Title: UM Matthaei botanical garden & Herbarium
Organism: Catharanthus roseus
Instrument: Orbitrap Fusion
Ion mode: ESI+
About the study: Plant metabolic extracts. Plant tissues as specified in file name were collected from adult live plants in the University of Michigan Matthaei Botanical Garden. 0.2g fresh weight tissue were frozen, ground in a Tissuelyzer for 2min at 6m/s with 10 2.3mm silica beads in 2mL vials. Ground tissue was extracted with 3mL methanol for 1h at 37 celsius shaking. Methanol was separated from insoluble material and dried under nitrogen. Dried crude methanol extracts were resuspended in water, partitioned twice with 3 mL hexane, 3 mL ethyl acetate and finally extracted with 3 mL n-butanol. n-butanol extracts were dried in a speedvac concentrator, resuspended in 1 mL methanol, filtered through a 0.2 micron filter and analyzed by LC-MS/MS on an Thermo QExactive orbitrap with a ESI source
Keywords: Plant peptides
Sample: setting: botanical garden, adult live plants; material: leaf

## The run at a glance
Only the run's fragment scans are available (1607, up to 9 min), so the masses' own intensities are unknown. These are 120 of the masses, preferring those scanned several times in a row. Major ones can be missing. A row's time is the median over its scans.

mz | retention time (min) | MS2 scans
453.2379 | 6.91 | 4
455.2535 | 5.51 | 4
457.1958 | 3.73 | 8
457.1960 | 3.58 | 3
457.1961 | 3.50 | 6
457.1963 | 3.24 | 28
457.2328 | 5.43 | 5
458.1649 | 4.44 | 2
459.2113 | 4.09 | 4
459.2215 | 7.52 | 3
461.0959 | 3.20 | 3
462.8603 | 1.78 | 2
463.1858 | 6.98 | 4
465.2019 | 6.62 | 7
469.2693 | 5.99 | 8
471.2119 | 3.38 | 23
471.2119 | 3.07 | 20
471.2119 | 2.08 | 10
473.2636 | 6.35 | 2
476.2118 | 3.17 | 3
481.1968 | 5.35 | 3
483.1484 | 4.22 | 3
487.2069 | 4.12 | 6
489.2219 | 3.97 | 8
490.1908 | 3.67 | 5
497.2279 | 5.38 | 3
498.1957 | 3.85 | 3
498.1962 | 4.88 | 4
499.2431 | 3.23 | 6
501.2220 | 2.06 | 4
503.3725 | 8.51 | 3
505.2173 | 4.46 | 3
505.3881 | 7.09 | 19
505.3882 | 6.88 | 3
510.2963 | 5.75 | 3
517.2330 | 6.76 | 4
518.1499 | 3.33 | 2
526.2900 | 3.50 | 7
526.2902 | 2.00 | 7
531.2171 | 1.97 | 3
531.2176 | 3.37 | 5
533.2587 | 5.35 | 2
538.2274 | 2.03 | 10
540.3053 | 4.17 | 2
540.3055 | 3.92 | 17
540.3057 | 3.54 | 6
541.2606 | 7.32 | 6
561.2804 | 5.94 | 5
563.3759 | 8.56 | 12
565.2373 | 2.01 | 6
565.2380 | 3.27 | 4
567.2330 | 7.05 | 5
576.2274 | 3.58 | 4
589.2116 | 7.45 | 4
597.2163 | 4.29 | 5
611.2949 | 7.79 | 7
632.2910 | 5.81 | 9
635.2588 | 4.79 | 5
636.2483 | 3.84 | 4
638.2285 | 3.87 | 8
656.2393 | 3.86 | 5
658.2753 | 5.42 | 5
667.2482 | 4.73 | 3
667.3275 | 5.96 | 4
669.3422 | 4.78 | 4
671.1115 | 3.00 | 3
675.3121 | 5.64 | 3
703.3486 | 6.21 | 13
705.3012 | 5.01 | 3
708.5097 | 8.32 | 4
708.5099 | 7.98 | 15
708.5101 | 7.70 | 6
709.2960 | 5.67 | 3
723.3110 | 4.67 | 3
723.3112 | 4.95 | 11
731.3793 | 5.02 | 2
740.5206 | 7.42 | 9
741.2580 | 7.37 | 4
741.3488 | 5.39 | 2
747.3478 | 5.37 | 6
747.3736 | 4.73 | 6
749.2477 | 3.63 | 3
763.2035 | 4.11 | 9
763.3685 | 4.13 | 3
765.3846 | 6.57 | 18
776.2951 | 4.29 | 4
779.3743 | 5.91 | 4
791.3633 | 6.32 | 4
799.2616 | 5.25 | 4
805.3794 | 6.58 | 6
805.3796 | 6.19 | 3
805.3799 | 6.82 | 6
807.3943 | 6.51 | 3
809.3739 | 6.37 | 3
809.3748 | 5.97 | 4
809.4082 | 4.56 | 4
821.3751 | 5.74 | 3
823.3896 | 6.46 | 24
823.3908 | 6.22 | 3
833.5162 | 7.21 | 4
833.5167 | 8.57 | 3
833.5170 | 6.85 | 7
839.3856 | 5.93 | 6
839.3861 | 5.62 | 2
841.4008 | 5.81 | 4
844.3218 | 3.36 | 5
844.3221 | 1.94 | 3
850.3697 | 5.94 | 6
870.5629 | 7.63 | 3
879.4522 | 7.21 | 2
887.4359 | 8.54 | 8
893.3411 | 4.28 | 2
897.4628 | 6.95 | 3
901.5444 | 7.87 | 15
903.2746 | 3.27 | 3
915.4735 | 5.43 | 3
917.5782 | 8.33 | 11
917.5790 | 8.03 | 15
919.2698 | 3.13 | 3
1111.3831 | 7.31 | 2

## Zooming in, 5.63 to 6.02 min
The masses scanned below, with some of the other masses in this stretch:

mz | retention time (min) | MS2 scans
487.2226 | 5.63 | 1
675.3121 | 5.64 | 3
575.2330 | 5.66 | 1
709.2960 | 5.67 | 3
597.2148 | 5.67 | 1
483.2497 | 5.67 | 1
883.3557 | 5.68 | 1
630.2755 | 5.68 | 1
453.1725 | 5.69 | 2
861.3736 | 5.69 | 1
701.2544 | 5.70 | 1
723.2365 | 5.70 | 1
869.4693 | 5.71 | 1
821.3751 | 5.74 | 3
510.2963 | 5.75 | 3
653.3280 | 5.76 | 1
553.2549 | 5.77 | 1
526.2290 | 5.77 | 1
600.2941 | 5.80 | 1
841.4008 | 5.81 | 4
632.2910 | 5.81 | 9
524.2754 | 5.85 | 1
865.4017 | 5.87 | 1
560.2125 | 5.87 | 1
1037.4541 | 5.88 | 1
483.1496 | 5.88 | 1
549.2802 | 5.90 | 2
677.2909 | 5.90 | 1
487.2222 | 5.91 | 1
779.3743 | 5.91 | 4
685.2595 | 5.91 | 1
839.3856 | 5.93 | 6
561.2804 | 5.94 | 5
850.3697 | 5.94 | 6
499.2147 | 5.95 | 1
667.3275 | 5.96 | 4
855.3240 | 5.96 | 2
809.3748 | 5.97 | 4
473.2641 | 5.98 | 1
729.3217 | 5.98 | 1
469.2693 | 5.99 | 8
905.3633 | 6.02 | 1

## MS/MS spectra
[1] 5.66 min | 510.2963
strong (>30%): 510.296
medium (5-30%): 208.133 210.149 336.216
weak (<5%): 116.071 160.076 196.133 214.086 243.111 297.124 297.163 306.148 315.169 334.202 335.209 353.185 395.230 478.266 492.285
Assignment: Tentative composition C29H40N3O5+. Confidence 0.64.
Assigned peaks: 510.296 precursor | 492.285 C29H38N3O4+ (loss of H2O) | 353.185 C21H25N2O3+ | 336.216 C19H30NO4+ | 335.209 C19H29NO4+• | 334.202 C19H28NO4+ | 315.169 C18H23N2O3+ | 306.148 C20H20NO2+ | 297.124 C17H17N2O3+ | 243.111 C11H17NO5+• | 214.086 C13H12NO2+ | 210.149 C12H20NO2+ | 208.133 C12H18NO2+ | 196.133 C11H18NO2+ | 160.076 C10H10NO+ | 116.071 C5H10NO2+

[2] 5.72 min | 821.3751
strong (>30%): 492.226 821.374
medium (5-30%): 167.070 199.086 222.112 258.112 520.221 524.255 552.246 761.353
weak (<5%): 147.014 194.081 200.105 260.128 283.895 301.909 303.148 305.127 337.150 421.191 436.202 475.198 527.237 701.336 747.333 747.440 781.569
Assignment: C46H53N4O10+; most likely C46H52N4O10 as [M+H]+. No structure assigned. Confidence 0.93.
Assigned peaks: 821.374 precursor | 761.353 C44H49N4O8+ (loss of C2H4O2) | 524.255 C32H34N3O4+ | 436.202 C28H26N3O2+ | 421.191 C28H25N2O2+ | 305.127 C19H17N2O2+ | 260.128 C15H18NO3+ | 258.112 C15H16NO3+ | 222.112 C12H16NO3+ | 199.086 C12H11N2O+ | 194.081 C10H12NO3+ | 167.070 C9H11O3+

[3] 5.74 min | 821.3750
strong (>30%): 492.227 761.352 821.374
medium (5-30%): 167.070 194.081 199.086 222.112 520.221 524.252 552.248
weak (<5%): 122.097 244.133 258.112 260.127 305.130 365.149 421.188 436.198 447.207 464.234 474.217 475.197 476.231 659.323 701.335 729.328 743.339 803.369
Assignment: C46H53N4O10+; most likely C46H52N4O10 as [M+H]+. No structure assigned. Confidence 0.92.
Assigned peaks: 821.374 precursor | 803.369 C46H51N4O9+ (loss of H2O) | 761.352 C44H49N4O8+ (loss of C2H4O2) | 729.328 C43H45N4O7+ (loss of C3H8O3) | 552.248 C33H34N3O5+ | 492.227 C31H30N3O3+ | 474.217 C31H28N3O2+ | 464.234 C30H30N3O2+ | 436.198 C22H30NO8+ | 365.149 C21H21N2O4+ | 258.112 C15H16NO3+ | 244.133 C15H18NO2+ | 222.112 C12H16NO3+ | 199.086 C12H11N2O+ | 194.081 C10H12NO3+ | 167.070 C9H11O3+ | 122.097 C8H12N+

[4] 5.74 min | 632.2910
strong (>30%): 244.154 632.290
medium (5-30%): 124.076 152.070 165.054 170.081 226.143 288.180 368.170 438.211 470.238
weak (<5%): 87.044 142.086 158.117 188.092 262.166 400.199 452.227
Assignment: Tentative composition C29H46NO14+. A better scan would help confirm this. Confidence 0.72.
Assigned peaks: 632.290 precursor | 470.238 C23H36NO9+ | 368.170 C18H26NO7+ | 288.180 C14H26NO5+ | 244.154 C12H22NO4+ | 226.143 C12H20NO3+ | 170.081 C8H12NO3+ | 165.054 C9H9O3+ | 152.070 C8H10NO2+

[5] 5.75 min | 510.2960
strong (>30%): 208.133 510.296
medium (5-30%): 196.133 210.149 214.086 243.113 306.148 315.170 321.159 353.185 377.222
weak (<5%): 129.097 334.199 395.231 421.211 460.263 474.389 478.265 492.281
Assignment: Composition C29H40N3O5+; not identified further. Another ion of the same compound would help confirm this. Confidence 0.96.
Assigned peaks: 510.296 precursor | 421.211 C25H29N2O4+ (loss of C4H11NO) | 377.222 C24H29N2O2+ | 353.185 C21H25N2O3+ | 321.159 C20H21N2O2+ | 315.170 C18H23N2O3+ | 306.148 C20H20NO2+ | 243.113 C14H15N2O2+ | 214.086 C13H12NO2+ | 210.149 C12H20NO2+ | 208.133 C12H18NO2+ | 196.133 C11H18NO2+

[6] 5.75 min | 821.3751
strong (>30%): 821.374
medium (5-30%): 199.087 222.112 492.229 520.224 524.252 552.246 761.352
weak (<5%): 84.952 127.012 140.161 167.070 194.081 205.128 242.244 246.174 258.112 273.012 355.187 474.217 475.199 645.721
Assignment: C46H53N4O10+; most likely C46H52N4O10 as [M+H]+. No structure assigned. Confidence 0.93.
Assigned peaks: 821.374 precursor | 761.352 C44H49N4O8+ (loss of C2H4O2) | 552.246 C30H36N2O8+• | 520.224 C32H30N3O4+ | 492.229 C31H30N3O3+ | 474.217 C31H28N3O2+ | 355.187 C17H27N2O6+ | 258.112 C15H16NO3+ | 222.112 C12H16NO3+ | 199.087 C12H11N2O+ | 194.081 C10H12NO3+ | 167.070 C9H11O3+

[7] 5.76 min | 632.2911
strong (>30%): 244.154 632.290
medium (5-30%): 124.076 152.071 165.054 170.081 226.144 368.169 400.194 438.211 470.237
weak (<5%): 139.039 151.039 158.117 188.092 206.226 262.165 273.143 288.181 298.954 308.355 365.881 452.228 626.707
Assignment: Composition C29H46NO14+; not identified further. Confidence 0.90. Likely class: Prenol lipids. A better scan would help confirm this.
Assigned peaks: 632.290 precursor | 452.228 C23H34NO8+ | 438.211 C22H32NO8+ | 288.181 C14H26NO5+ | 244.154 C12H22NO4+ | 226.144 C12H20NO3+ | 170.081 C8H12NO3+ | 165.054 C9H9O3+ | 152.071 C8H10NO2+

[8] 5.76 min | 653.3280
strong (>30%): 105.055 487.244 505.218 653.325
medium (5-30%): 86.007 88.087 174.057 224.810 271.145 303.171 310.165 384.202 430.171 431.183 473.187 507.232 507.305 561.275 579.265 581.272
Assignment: Tentative composition C32H49N2O12+. Another ion of the same compound would help confirm this. Confidence 0.60.
Assigned peaks: 653.325 precursor | 581.272 C28H41N2O11+ (loss of C4H8O) | 507.232 C25H35N2O9+ | 505.218 C25H33N2O9+ | 487.244 C26H35N2O7+ | 431.183 C22H27N2O7+ | 430.171 C19H28NO10+ | 384.202 C19H30NO7+ | 310.165 C16H24NO5+ | 303.171 C17H23N2O3+ | 271.145 C16H19N2O2+ | 105.055 C4H9O3+

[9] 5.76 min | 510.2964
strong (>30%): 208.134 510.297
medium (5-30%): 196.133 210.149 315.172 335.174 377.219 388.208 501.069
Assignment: Composition C29H40N3O5+; not identified further. Another ion of the same compound would help confirm this. Confidence 0.96.
Assigned peaks: 510.297 precursor | 377.219 C21H31NO5+• | 335.174 C18H25NO5+• | 315.172 C18H23N2O3+ | 210.149 C12H20NO2+ | 208.134 C12H18NO2+ | 196.133 C11H18NO2+

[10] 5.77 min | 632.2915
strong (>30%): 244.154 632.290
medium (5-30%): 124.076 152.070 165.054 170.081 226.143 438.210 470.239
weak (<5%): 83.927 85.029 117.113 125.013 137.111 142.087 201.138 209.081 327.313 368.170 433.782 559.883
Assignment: Tentative composition C29H46NO14+. A better scan would help confirm this. Confidence 0.82.
Assigned peaks: 632.290 precursor | 470.239 C23H36NO9+ | 368.170 C18H26NO7+ | 244.154 C12H22NO4+ | 226.143 C12H20NO3+ | 170.081 C8H12NO3+ | 165.054 C9H9O3+ | 152.070 C8H10NO2+

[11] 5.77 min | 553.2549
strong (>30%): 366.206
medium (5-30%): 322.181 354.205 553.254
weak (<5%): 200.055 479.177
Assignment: Tentative formulas, best first: C30H37N2O8+ 0.18.

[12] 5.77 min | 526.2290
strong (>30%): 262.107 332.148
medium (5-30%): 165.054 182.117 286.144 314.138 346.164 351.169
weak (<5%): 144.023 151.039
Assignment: C25H36NO11+; most likely C25H35NO11 as [M+H]+. No structure assigned. Confidence 0.87. Likely class: Prenol lipids.
Assigned peaks: 351.169 C18H25NO6+• | 346.164 C19H24NO5+ | 332.148 C18H22NO5+ | 314.138 C18H20NO4+ | 286.144 C17H20NO3+ | 262.107 C14H16NO4+ | 182.117 C10H16NO2+ | 165.054 C9H9O3+ | 151.039 C8H7O3+

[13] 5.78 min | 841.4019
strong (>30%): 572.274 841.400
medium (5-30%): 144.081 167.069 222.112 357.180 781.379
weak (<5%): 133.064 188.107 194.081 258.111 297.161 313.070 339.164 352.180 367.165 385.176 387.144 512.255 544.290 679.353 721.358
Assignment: [M+H]+ of C46H56N4O11; a weak lead is CCC(=O)C(O)C1CN(C=O)CCc2c([nH]c3ccccc23)C(C(=O)OC)(c2cc3c(cc2OC)N(C)C2C(O)(C(=O)OC)C(OC(C)=O)C4(CC)C=CCN5CCC32C54)C1 or something close to it. Confidence 0.52.
Ranked candidates for C46H56N4O11 [M+H]+: CCC(=O)C(O)C1CN(C=O)CCc2c([nH]c3ccccc23)C(C(=O)OC)(c2cc3c(cc2OC)N(C)C2C(O)(C(=O)OC)C(OC(C)=O)C4(CC)C=CCN5CCC32C54)C1 (0.33) | CCC1(O)CC2CC(C(=O)OC)(c3cc4c(cc3OC)N(C=O)C3C(O)(C(=O)OC)C(OC(C)=O)C5(CC)C=CCN6CCC43C65)c3[nH]c4ccccc4c3CC[N+]([O-])(C2)C1 (0.05) | CCC1(O)CN2CCc3c([nH]c4ccccc34)C(C(=O)OC)(c3cc4c(cc3OC)N(C=O)C3C(O)(C(=O)OC)C(OC(C)=O)C5(CC)C=CCN6CCC43C65)CC(C2)C1O (0.04) | CCC(O)CC1CN(C=O)CCc2c([nH]c3ccccc23)C(C(=O)OC)(c2cc3c(cc2OC)N(C=O)C2C(O)(C(=O)OC)C(OC(C)=O)C4(CC)C=CCN5CCC32C54)C1 (0.03) | none of these (0.55)
Assigned peaks: 841.400 precursor | 781.379 C44H53N4O9+ (loss of C2H4O2) | 572.274 C33H38N3O6+ | 512.255 C31H34N3O4+ | 357.180 C20H25N2O4+ | 313.070 C17H13O6+ | 297.161 C18H21N2O2+ | 222.112 C12H16NO3+ | 194.081 C10H12NO3+ | 167.069 C7H9N3O2+• | 144.081 C10H10N+

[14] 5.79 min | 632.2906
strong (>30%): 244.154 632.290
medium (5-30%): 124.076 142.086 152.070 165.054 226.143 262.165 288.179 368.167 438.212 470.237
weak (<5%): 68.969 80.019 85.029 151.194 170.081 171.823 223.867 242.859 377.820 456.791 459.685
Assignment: Tentative composition C29H46NO14+. A better scan would help confirm this. Confidence 0.74.
Assigned peaks: 632.290 precursor | 438.212 C22H32NO8+ | 262.165 C12H24NO5+ | 244.154 C12H22NO4+ | 226.143 C12H20NO3+ | 165.054 C9H9O3+ | 152.070 C8H10NO2+

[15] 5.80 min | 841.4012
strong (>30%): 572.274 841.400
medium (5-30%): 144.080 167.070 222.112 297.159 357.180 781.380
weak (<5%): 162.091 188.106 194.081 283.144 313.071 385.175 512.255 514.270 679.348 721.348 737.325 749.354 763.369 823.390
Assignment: [M+H]+ of C46H56N4O11; a weak lead is CCC(=O)C(O)C1CN(C=O)CCc2c([nH]c3ccccc23)C(C(=O)OC)(c2cc3c(cc2OC)N(C)C2C(O)(C(=O)OC)C(OC(C)=O)C4(CC)C=CCN5CCC32C54)C1 or something close to it. Confidence 0.52.
Ranked candidates for C46H56N4O11 [M+H]+: CCC(=O)C(O)C1CN(C=O)CCc2c([nH]c3ccccc23)C(C(=O)OC)(c2cc3c(cc2OC)N(C)C2C(O)(C(=O)OC)C(OC(C)=O)C4(CC)C=CCN5CCC32C54)C1 (0.33) | CCC1(O)CC2CC(C(=O)OC)(c3cc4c(cc3OC)N(C=O)C3C(O)(C(=O)OC)C(OC(C)=O)C5(CC)C=CCN6CCC43C65)c3[nH]c4ccccc4c3CC[N+]([O-])(C2)C1 (0.05) | CCC1(O)CN2CCc3c([nH]c4ccccc34)C(C(=O)OC)(c3cc4c(cc3OC)N(C=O)C3C(O)(C(=O)OC)C(OC(C)=O)C5(CC)C=CCN6CCC43C65)CC(C2)C1O (0.04) | CCC(O)CC1CN(C=O)CCc2c([nH]c3ccccc23)C(C(=O)OC)(c2cc3c(cc2OC)N(C=O)C2C(O)(C(=O)OC)C(OC(C)=O)C4(CC)C=CCN5CCC32C54)C1 (0.03) | none of these (0.55)
Assigned peaks: 841.400 precursor | 781.380 C44H53N4O9+ (loss of C2H4O2) | 749.354 C43H49N4O8+ (loss of C3H8O3) | 572.274 C33H38N3O6+ | 512.255 C31H34N3O4+ | 357.180 C20H25N2O4+ | 313.071 C17H13O6+ | 297.159 C18H21N2O2+ | 222.112 C12H16NO3+ | 194.081 C10H12NO3+ | 167.070 C9H11O3+ | 144.080 C10H10N+

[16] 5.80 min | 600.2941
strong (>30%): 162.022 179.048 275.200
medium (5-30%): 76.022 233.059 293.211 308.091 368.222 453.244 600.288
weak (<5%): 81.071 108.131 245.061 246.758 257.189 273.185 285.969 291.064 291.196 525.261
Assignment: Tentative composition C28H46N3O9S+. Confidence 0.64.
Assigned peaks: 600.288 precursor | 525.261 C26H41N2O7S+ (loss of C2H5NO2) | 293.211 C18H29O3+ | 291.196 C18H27O3+ | 275.200 C18H27O2+ | 257.189 C18H25O+ | 179.048 C5H11N2O3S+ | 162.022 C5H8NO3S+ | 76.022 C2H6NS+

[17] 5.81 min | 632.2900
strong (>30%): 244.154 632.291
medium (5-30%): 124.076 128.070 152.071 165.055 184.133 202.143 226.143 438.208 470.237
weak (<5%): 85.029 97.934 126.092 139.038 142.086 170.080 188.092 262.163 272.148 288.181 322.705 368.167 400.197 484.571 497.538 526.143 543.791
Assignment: Tentative composition C29H46NO14+. A better scan would help confirm this. Confidence 0.58.
Assigned peaks: 632.291 precursor | 470.237 C23H36NO9+ | 400.197 C19H30NO8+ | 288.181 C14H26NO5+ | 244.154 C12H22NO4+ | 226.143 C12H20NO3+ | 202.143 C10H20NO3+ | 184.133 C10H18NO2+ | 165.055 C9H9O3+ | 152.071 C8H10NO2+

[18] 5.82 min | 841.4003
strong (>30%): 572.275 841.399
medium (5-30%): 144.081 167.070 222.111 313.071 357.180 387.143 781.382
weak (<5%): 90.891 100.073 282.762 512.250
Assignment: [M+H]+ of C46H56N4O11; a weak lead is CCC(=O)C(O)C1CN(C=O)CCc2c([nH]c3ccccc23)C(C(=O)OC)(c2cc3c(cc2OC)N(C)C2C(O)(C(=O)OC)C(OC(C)=O)C4(CC)C=CCN5CCC32C54)C1 or something close to it. Confidence 0.52.
Ranked candidates for C46H56N4O11 [M+H]+: CCC(=O)C(O)C1CN(C=O)CCc2c([nH]c3ccccc23)C(C(=O)OC)(c2cc3c(cc2OC)N(C)C2C(O)(C(=O)OC)C(OC(C)=O)C4(CC)C=CCN5CCC32C54)C1 (0.33) | CCC1(O)CC2CC(C(=O)OC)(c3cc4c(cc3OC)N(C=O)C3C(O)(C(=O)OC)C(OC(C)=O)C5(CC)C=CCN6CCC43C65)c3[nH]c4ccccc4c3CC[N+]([O-])(C2)C1 (0.05) | CCC1(O)CN2CCc3c([nH]c4ccccc34)C(C(=O)OC)(c3cc4c(cc3OC)N(C=O)C3C(O)(C(=O)OC)C(OC(C)=O)C5(CC)C=CCN6CCC43C65)CC(C2)C1O (0.04) | CCC(O)CC1CN(C=O)CCc2c([nH]c3ccccc23)C(C(=O)OC)(c2cc3c(cc2OC)N(C=O)C2C(O)(C(=O)OC)C(OC(C)=O)C4(CC)C=CCN5CCC32C54)C1 (0.03) | none of these (0.55)
Assigned peaks: 841.399 precursor | 781.382 C44H53N4O9+ (loss of C2H4O2) | 572.275 C33H38N3O6+ | 512.250 C25H38NO10+ | 387.143 C21H23O7+ | 357.180 C20H25N2O4+ | 222.111 C10H14N4O2+• | 167.070 C9H11O3+ | 144.081 C10H10N+

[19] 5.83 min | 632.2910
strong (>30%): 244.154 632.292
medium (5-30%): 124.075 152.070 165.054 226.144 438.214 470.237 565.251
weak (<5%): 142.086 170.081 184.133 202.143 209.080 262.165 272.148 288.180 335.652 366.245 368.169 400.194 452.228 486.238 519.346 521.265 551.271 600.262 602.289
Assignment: Tentative composition C27H47NNaO14+. Another ion of the same compound would help confirm this. Confidence 0.67.
Assigned peaks: 632.292 precursor | 565.251 C25H41O14+ (loss of C2H6NNa) | 470.237 C21H37NNaO9+ | 288.180 C14H26NO5+ | 244.154 C12H22NO4+ | 226.144 C12H20NO3+ | 202.143 C10H20NO3+ | 165.054 C9H9O3+ | 152.070 C8H10NO2+ | 142.086 C7H12NO2+ | 124.075 C7H10NO+

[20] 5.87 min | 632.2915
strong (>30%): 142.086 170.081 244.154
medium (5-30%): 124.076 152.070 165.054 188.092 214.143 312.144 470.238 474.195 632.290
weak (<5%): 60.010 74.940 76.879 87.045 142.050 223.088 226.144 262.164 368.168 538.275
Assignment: Mass differences fit C6H10O5 to 470.238. Tentative formulas, best first: C29H46NO14+ 0.82. Assuming C29H46NO14+: fragments: 474.195 C21H32NO11+, 470.238 C23H36NO9+, 312.144 C15H22NO6+, 244.154 C12H22NO4+, 226.144 C12H20NO3+, 214.143 C11H20NO3+, 188.092 C8H14NO4+, 170.081 C8H12NO3+, 165.054 C9H9O3+, 152.070 C8H10NO2+, 87.045 C4H7O2+.

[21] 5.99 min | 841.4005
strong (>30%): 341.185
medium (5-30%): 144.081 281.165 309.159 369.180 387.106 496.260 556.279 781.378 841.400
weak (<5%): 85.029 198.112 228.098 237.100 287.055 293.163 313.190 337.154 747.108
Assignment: C46H57N4O11+; most likely C46H56N4O11 as [M+H]+. No structure assigned. A better scan would help confirm this. Confidence 0.85.
Ranked candidates for C46H56N4O11 [M+H]+: CCC(=O)C(O)C1CN(C=O)CCc2c([nH]c3ccccc23)C(C(=O)OC)(c2cc3c(cc2OC)N(C)C2C(O)(C(=O)OC)C(OC(C)=O)C4(CC)C=CCN5CCC32C54)C1 (0.26) | CCC1(O)CC2CC(C(=O)OC)(c3cc4c(cc3OC)N(C=O)C3C(O)(C(=O)OC)C(OC(C)=O)C5(CC)C=CCN6CCC43C65)c3[nH]c4ccccc4c3CC[N+]([O-])(C2)C1 (0.04) | CCC1(O)CN2CCc3c([nH]c4ccccc34)C(C(=O)OC)(c3cc4c(cc3OC)N(C=O)C3C(O)(C(=O)OC)C(OC(C)=O)C5(CC)C=CCN6CCC43C65)CC(C2)C1O (0.03) | CCC(O)CC1CN(C=O)CCc2c([nH]c3ccccc23)C(C(=O)OC)(c2cc3c(cc2OC)N(C=O)C2C(O)(C(=O)OC)C(OC(C)=O)C4(CC)C=CCN5CCC32C54)C1 (0.03) | none of these (0.64)
Assigned peaks: 841.400 precursor | 781.378 C44H53N4O9+ (loss of C2H4O2) | 556.279 C33H38N3O5+ | 496.260 C31H34N3O3+ | 369.180 C21H25N2O4+ | 341.185 C20H25N2O3+ | 337.154 C20H21N2O3+ | 309.159 C19H21N2O2+ | 281.165 C18H21N2O+ | 144.081 C10H10N+

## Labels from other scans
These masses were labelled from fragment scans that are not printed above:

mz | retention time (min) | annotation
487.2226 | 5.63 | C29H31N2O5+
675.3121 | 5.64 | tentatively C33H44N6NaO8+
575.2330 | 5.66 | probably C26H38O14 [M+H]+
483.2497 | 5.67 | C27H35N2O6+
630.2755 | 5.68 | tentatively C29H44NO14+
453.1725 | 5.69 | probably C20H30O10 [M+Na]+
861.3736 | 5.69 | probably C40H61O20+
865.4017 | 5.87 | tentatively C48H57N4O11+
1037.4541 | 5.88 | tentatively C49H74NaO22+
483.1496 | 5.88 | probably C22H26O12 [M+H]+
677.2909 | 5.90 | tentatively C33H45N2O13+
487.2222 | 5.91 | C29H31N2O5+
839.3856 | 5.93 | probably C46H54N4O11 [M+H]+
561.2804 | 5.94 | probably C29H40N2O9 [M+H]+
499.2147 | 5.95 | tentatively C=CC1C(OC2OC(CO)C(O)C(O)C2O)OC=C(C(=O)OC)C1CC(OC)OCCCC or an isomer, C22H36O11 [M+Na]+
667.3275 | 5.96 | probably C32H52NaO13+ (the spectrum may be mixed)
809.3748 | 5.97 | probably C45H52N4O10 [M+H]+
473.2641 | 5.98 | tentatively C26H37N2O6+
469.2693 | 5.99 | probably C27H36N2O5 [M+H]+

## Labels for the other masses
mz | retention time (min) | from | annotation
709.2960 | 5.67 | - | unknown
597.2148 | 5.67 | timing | probably [M+Na]+ of the molecule that gives 575.2330 (C26H38O14)
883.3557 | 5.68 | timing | probably [2M+Na]+ of the molecule that gives 453.1725 (C20H30O10)
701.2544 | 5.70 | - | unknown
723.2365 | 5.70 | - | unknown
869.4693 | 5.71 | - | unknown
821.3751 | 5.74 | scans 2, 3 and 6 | probably C46H52N4O10 [M+H]+
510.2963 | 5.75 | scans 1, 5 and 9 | tentatively C29H40N3O5+
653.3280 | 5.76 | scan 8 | tentatively C32H49N2O12+
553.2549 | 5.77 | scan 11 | unknown
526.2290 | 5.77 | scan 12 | probably C25H35NO11 [M+H]+
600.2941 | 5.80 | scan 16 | tentatively C28H46N3O9S+
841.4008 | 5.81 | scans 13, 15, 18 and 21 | tentatively CCC(=O)C(O)C1CN(C=O)CCc2c([nH]c3ccccc23)C(C(=O)OC)(c2cc3c(cc2OC)N(C)C2C(O)(C(=O)OC)C(OC(C)=O)C4(CC)C=CCN5CCC32C54)C1 or an isomer, C46H56N4O11 [M+H]+
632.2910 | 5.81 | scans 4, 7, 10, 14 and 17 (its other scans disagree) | tentatively C29H46NO14+
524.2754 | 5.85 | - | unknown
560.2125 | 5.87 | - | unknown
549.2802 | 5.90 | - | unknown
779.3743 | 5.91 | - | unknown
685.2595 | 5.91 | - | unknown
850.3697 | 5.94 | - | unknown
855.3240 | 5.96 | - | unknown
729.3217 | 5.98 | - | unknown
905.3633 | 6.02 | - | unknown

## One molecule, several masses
- At 5.66 min, 2 masses probably come from one molecule, C26H38O14: 575.2330 [M+H]+ and 597.2148 [M+Na]+.
- At 5.69 min, 2 masses probably come from one molecule, C20H30O10: 453.1725 [M+Na]+ and 883.3557 [2M+Na]+.